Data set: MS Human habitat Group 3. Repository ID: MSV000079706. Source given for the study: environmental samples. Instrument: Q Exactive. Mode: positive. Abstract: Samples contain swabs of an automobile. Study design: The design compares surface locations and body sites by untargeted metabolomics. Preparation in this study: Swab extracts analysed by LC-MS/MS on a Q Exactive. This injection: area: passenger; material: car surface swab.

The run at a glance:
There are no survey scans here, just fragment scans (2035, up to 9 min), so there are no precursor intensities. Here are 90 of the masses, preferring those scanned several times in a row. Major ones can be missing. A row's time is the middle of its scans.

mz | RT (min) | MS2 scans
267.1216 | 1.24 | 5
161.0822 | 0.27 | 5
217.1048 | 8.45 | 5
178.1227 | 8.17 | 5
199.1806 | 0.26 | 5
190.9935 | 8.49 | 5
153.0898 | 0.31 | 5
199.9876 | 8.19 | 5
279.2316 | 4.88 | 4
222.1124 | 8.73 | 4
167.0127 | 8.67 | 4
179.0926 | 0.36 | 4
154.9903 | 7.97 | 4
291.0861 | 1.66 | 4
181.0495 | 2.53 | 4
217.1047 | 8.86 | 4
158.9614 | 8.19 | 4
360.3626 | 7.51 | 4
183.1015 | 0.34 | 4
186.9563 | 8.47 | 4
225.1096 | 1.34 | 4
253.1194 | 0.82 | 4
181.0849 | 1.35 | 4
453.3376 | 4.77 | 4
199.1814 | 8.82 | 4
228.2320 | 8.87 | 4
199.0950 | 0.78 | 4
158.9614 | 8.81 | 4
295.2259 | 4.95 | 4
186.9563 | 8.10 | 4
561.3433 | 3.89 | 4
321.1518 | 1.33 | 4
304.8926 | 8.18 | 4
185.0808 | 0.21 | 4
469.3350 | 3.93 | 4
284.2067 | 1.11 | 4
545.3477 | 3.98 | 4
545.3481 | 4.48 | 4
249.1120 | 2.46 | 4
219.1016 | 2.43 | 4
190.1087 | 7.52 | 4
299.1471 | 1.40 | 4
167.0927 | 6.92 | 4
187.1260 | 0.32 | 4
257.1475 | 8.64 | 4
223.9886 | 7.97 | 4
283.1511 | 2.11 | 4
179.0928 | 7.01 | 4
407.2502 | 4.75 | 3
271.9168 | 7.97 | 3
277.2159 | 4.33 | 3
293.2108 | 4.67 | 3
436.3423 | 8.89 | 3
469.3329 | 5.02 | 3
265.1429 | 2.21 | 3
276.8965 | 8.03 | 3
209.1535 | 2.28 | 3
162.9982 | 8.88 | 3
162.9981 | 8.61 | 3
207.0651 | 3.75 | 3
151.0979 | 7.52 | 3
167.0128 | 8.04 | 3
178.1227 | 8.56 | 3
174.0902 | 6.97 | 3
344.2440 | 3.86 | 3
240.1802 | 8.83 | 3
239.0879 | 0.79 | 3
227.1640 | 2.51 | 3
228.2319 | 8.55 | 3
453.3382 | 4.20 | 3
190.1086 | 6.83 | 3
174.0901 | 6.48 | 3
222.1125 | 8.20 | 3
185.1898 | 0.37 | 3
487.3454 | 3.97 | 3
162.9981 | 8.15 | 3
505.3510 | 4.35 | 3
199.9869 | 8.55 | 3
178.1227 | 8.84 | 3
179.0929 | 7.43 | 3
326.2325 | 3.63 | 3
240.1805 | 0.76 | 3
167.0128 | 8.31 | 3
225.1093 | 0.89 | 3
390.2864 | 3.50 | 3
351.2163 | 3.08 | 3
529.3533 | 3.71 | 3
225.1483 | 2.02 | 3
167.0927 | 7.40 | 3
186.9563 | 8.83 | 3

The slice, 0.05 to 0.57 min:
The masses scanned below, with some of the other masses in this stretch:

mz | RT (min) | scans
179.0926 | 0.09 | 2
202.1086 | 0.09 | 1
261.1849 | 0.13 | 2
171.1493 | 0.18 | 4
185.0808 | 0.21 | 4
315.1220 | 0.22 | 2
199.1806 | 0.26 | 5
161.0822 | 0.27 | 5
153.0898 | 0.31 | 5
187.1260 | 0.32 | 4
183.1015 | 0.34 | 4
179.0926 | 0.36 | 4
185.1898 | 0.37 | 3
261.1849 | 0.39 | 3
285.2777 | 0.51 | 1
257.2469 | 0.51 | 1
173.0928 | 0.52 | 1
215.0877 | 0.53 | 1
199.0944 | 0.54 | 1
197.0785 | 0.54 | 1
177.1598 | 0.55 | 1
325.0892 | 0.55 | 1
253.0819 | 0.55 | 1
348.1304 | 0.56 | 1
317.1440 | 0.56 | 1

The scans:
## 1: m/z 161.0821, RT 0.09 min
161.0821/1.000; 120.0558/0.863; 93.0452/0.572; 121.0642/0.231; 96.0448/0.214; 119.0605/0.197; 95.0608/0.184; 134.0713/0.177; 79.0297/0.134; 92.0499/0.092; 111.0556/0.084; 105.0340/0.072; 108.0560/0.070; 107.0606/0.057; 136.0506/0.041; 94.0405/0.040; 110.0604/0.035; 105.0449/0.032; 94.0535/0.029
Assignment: Composition C8H9N4+; not identified further. (p = 0.97).
Peak assignments: m/z 79.0297 C4H3N2+ | m/z 92.0499 C6H6N+ | m/z 93.0452 C5H5N2+ | m/z 94.0405 C4H4N3+ | m/z 95.0608 C5H7N2+ | m/z 107.0606 C6H7N2+ | m/z 108.0560 C5H6N3+ | m/z 119.0605 C7H7N2+ | m/z 120.0558 C6H6N3+ | m/z 121.0642 C6H7N3+• | m/z 134.0713 C7H8N3+ | m/z 161.0821 C8H9N4+ (precursor)

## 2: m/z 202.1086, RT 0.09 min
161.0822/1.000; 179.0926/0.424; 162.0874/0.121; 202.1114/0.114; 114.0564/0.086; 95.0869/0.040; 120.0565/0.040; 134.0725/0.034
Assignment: Composition C10H12N5+; not identified further. (p = 0.99).
Peak assignments: m/z 120.0565 C6H6N3+ | m/z 161.0822 C8H9N4+ | m/z 202.1114 C10H12N5+ (precursor)

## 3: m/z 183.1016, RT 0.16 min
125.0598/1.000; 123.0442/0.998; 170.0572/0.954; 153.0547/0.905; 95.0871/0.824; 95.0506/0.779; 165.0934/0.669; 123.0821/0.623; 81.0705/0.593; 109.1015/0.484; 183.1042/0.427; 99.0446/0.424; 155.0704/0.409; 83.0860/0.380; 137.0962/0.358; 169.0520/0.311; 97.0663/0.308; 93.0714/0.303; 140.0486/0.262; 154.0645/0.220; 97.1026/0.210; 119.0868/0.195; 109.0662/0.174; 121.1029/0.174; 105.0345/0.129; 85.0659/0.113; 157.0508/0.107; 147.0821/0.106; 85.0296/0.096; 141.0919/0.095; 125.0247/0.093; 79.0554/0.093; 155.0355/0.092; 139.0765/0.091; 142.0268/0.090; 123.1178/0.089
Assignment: Tentative composition C10H15O3+. The call may need more than this one scan.

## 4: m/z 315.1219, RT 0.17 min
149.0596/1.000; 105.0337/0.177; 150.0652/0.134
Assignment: [M+H]+ of C18H18O5; probably Diethylene glycol dibenzoate, O=C(OCCOCCOC(=O)c1ccccc1)c1ccccc1 or a near isomer. (p = 0.89).
Structure candidates for C18H18O5 [M+H]+, most likely first: 42% Diethylene glycol dibenzoate, O=C(OCCOCCOC(=O)c1ccccc1)c1ccccc1 | 58% none of these
Peak assignments: m/z 105.0337 C7H5O+ | m/z 149.0596 C9H9O2+

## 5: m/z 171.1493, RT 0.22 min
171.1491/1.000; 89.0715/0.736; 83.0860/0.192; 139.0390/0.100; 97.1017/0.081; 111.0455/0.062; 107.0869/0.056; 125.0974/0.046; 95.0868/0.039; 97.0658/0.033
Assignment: C9H19N2O+; most likely C9H18N2O as [M+H]+. No structure assigned. (p = 0.91).
Structure candidates for C9H18N2O [M+H]+, most likely first: 25% 3-Cyclohexyl-1,1-dimethylurea, CN(C)C(=O)NC1CCCCC1 | 5% 1-Cyclohexyl-3-ethylurea, CCNC(=O)NC1CCCCC1 | 70% none of these
Peak assignments: m/z 83.0860 C6H11+ | m/z 89.0715 C3H9N2O+ | m/z 97.0658 C6H9O+ | m/z 97.1017 C7H13+ | m/z 171.1491 C9H19N2O+ (precursor)

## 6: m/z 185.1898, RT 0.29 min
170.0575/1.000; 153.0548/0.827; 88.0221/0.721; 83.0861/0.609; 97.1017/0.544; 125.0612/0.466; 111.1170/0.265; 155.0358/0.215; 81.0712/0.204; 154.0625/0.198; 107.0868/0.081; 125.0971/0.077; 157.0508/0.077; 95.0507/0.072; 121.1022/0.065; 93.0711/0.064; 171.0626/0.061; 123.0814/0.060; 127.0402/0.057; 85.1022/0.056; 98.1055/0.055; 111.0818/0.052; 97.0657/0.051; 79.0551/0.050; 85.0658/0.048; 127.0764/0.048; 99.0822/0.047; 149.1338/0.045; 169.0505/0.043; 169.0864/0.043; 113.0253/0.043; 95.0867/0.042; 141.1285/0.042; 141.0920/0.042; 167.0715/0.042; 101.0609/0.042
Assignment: C12H25O+; most likely C12H24O as [M+H]+. No structure assigned. Much of the strong signal is not assigned to this ion.

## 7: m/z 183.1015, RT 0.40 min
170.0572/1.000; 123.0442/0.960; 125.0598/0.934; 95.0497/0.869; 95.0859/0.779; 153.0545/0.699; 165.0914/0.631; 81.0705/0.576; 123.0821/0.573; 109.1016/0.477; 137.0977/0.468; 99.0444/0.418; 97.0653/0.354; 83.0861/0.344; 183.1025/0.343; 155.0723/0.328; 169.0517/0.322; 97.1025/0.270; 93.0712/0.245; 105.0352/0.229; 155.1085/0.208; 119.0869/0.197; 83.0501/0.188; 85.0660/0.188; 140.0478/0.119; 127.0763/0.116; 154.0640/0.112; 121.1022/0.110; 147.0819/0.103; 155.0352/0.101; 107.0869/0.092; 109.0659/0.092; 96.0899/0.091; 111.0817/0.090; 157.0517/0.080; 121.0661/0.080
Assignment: C10H15O3+; most likely C10H14O3 as [M+H]+. No structure assigned. (p = 0.85).
Peak assignments: m/z 81.0705 C6H9+ | m/z 83.0501 C5H7O+ | m/z 83.0861 C6H11+ | m/z 95.0497 C6H7O+ | m/z 95.0859 C7H11+ | m/z 97.0653 C6H9O+ | m/z 99.0444 C5H7O2+ | m/z 109.0659 C7H9O+ | m/z 109.1016 C8H13+ | m/z 121.1022 C9H13+ | m/z 123.0442 C7H7O2+ | m/z 125.0598 C7H9O2+ | m/z 127.0763 C7H11O2+ | m/z 140.0478 C7H8O3+• | m/z 153.0545 C8H9O3+ | m/z 165.0914 C10H13O2+ | m/z 183.1025 C10H15O3+ (precursor)

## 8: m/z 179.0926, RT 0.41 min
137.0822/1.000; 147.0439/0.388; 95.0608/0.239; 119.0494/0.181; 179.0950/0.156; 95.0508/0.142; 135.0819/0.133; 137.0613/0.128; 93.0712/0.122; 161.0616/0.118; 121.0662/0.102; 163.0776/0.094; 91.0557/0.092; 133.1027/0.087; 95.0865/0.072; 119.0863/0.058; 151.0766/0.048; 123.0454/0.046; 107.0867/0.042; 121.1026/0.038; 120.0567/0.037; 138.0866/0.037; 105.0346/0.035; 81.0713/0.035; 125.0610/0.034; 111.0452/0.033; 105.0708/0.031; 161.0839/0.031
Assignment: Tentative composition C8H11N4O+. A better scan would help confirm this. (p = 0.78).
Peak assignments: m/z 95.0608 C5H7N2+ | m/z 137.0822 C6H9N4+ | m/z 147.0439 C7H5N3O+• | m/z 179.0950 C8H11N4O+ (precursor)

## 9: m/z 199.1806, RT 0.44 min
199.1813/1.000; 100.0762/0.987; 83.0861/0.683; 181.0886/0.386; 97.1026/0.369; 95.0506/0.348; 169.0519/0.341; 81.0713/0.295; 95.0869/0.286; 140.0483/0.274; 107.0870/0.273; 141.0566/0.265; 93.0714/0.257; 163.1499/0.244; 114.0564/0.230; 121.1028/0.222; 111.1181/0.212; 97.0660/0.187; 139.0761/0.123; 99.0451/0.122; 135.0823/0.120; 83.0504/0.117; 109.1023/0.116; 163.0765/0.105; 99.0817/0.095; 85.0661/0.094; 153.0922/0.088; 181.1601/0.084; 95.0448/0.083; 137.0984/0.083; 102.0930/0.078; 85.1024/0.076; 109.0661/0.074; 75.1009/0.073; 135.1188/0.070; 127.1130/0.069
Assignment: Reads as inorganic or metal-containing ion. A better scan would help confirm this. (p = 0.62)

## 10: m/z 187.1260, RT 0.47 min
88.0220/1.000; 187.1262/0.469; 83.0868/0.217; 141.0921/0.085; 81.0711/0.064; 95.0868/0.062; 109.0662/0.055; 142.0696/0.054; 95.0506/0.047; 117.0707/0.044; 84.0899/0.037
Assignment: [M+H]+ of C9H18N2S; best candidate, uncertain: 3-cyclohexyl-1,1-dimethylthiourea, CN(C)C(=S)NC1CCCCC1. (p = 0.65).
Structure candidates for C9H18N2S [M+H]+, most likely first: 65% 3-cyclohexyl-1,1-dimethylthiourea, CN(C)C(=S)NC1CCCCC1 | 35% none of these
Peak assignments: m/z 88.0220 C3H6NS+ | m/z 142.0696 C7H12NS+ | m/z 187.1262 C9H19N2S+ (precursor)

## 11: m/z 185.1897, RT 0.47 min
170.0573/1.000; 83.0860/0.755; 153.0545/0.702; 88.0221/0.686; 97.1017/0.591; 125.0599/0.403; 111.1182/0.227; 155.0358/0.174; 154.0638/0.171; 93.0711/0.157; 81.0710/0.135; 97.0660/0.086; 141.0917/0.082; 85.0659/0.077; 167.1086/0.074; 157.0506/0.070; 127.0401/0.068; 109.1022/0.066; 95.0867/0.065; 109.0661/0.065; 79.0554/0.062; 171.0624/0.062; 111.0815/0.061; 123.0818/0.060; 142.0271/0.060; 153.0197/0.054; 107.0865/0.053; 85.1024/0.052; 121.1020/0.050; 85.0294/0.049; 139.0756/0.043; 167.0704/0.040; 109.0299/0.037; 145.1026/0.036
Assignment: C12H25O+; most likely C12H24O as [M+H]+. No structure assigned. Much of the strong signal is not assigned to this ion.

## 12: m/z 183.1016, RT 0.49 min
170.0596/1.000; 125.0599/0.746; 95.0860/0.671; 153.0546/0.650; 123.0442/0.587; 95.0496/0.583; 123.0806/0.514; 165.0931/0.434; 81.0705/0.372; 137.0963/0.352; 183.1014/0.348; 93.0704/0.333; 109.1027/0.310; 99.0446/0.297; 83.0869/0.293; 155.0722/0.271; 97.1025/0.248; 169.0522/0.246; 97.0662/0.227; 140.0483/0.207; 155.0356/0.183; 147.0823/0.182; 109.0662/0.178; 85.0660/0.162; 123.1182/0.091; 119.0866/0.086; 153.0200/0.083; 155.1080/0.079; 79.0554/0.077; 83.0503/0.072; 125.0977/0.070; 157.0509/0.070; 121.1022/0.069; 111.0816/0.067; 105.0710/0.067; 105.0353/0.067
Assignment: C10H15O3+; most likely C10H14O3 as [M+H]+. No structure assigned. (p = 0.85).
Peak assignments: m/z 79.0554 C6H7+ | m/z 81.0705 C6H9+ | m/z 93.0704 C7H9+ | m/z 95.0496 C6H7O+ | m/z 95.0860 C7H11+ | m/z 99.0446 C5H7O2+ | m/z 105.0710 C8H9+ | m/z 111.0816 C7H11O+ | m/z 119.0866 C9H11+ | m/z 121.1022 C9H13+ | m/z 123.0442 C7H7O2+ | m/z 123.0806 C8H11O+ | m/z 125.0599 C7H9O2+ | m/z 137.0963 C9H13O+ | m/z 153.0546 C8H9O3+ | m/z 183.1014 C10H15O3+ (precursor)

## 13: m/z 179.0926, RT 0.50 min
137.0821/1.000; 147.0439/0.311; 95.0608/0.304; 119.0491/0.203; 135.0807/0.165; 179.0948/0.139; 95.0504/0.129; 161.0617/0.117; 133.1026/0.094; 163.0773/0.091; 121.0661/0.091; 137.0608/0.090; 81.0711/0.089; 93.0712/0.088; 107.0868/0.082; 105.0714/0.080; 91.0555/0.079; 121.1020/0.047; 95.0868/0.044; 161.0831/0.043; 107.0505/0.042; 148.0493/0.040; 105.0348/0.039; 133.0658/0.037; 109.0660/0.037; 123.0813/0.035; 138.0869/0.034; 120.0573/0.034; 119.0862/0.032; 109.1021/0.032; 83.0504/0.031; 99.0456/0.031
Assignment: Tentative composition C8H11N4O+. A better scan would help confirm this. (p = 0.78).
Peak assignments: m/z 95.0608 C5H7N2+ | m/z 137.0821 C6H9N4+ | m/z 147.0439 C7H5N3O+• | m/z 161.0831 C8H9N4+ | m/z 179.0948 C8H11N4O+ (precursor)

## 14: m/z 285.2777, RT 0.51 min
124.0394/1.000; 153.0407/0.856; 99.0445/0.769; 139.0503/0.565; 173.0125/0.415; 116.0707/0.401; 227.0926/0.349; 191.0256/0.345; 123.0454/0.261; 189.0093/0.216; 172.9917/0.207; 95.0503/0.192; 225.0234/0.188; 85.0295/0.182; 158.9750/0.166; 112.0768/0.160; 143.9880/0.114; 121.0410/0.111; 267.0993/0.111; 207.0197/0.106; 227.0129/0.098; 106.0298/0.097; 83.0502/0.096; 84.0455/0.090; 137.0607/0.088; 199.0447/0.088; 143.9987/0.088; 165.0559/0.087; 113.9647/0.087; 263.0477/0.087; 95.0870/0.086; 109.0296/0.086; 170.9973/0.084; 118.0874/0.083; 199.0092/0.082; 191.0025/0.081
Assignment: No formula scored well. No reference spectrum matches.

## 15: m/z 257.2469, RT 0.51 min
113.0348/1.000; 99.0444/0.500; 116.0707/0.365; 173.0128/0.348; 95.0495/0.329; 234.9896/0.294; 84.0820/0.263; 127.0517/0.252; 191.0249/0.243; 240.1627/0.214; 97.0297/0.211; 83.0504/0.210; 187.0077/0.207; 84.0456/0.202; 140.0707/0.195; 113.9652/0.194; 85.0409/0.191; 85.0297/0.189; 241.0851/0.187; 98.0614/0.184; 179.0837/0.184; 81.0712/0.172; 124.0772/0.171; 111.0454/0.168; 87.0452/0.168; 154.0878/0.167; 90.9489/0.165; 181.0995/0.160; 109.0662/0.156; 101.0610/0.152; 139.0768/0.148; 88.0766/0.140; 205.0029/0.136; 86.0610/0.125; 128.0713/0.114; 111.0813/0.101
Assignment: No formula scored well. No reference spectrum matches.

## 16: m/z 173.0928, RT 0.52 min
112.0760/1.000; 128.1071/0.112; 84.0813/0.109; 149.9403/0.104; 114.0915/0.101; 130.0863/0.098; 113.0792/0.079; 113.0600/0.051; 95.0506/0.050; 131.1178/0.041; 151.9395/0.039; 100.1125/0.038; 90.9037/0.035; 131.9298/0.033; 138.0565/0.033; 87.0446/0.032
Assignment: C7H13N2O3+; most likely C7H12N2O3 as [M+H]+. No structure assigned. (p = 0.85).
Peak assignments: m/z 84.0813 C5H10N+ | m/z 112.0760 C6H10NO+ | m/z 113.0600 C6H9O2+ | m/z 114.0915 C6H12NO+ | m/z 130.0863 C6H12NO2+

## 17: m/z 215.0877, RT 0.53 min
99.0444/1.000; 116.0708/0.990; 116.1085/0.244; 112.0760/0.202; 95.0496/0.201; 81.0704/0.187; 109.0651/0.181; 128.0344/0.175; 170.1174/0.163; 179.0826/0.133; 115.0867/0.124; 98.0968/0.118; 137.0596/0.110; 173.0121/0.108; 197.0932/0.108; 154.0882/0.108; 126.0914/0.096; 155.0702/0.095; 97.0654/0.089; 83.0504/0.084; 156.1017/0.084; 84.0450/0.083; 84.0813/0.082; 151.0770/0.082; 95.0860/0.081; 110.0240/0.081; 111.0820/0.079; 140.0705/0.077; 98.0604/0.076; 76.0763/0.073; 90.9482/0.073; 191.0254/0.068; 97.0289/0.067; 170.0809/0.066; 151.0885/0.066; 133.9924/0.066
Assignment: No formula scored well. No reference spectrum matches.

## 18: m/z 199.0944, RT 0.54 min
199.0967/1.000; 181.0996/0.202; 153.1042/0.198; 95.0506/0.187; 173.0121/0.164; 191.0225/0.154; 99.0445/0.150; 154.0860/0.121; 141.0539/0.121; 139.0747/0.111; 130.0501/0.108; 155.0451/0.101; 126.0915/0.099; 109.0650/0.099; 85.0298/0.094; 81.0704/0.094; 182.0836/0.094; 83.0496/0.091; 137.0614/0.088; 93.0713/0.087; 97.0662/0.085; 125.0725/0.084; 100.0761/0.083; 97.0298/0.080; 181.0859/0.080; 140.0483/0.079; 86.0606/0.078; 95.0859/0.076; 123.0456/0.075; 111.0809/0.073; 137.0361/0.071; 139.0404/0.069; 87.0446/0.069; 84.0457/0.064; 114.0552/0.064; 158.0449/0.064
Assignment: Tentative composition C10H15O4+.

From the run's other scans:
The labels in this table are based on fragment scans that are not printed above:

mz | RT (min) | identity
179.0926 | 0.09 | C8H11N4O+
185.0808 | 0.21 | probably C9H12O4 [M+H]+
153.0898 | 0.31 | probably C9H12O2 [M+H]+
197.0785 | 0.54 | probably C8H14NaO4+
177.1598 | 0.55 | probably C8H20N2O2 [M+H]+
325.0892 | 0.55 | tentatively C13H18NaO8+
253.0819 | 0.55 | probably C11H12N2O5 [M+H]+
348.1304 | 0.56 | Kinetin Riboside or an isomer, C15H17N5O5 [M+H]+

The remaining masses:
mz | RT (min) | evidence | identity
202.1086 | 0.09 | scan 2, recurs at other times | C10H12N5+ (perhaps background, or a peak's tail)
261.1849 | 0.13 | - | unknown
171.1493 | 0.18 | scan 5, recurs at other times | probably C9H18N2O [M+H]+ (perhaps background, or a peak's tail)
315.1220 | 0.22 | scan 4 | likely Diethylene glycol dibenzoate or an isomer, C18H18O5 [M+H]+, usually a lab contaminant
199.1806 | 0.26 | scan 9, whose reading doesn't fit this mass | unknown
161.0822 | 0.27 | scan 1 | C8H9N4+
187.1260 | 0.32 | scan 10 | tentatively 3-cyclohexyl-1,1-dimethylthiourea, C9H18N2S [M+H]+
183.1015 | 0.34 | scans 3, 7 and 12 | probably C10H14O3 [M+H]+
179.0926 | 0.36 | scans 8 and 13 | tentatively C8H11N4O+
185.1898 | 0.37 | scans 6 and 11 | probably C12H24O [M+H]+ (the spectrum may be mixed)
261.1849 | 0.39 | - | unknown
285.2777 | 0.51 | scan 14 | unknown
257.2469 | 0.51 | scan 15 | unknown
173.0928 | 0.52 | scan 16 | probably C7H12N2O3 [M+H]+
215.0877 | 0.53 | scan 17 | unknown
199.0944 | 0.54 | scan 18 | tentatively C10H15O4+
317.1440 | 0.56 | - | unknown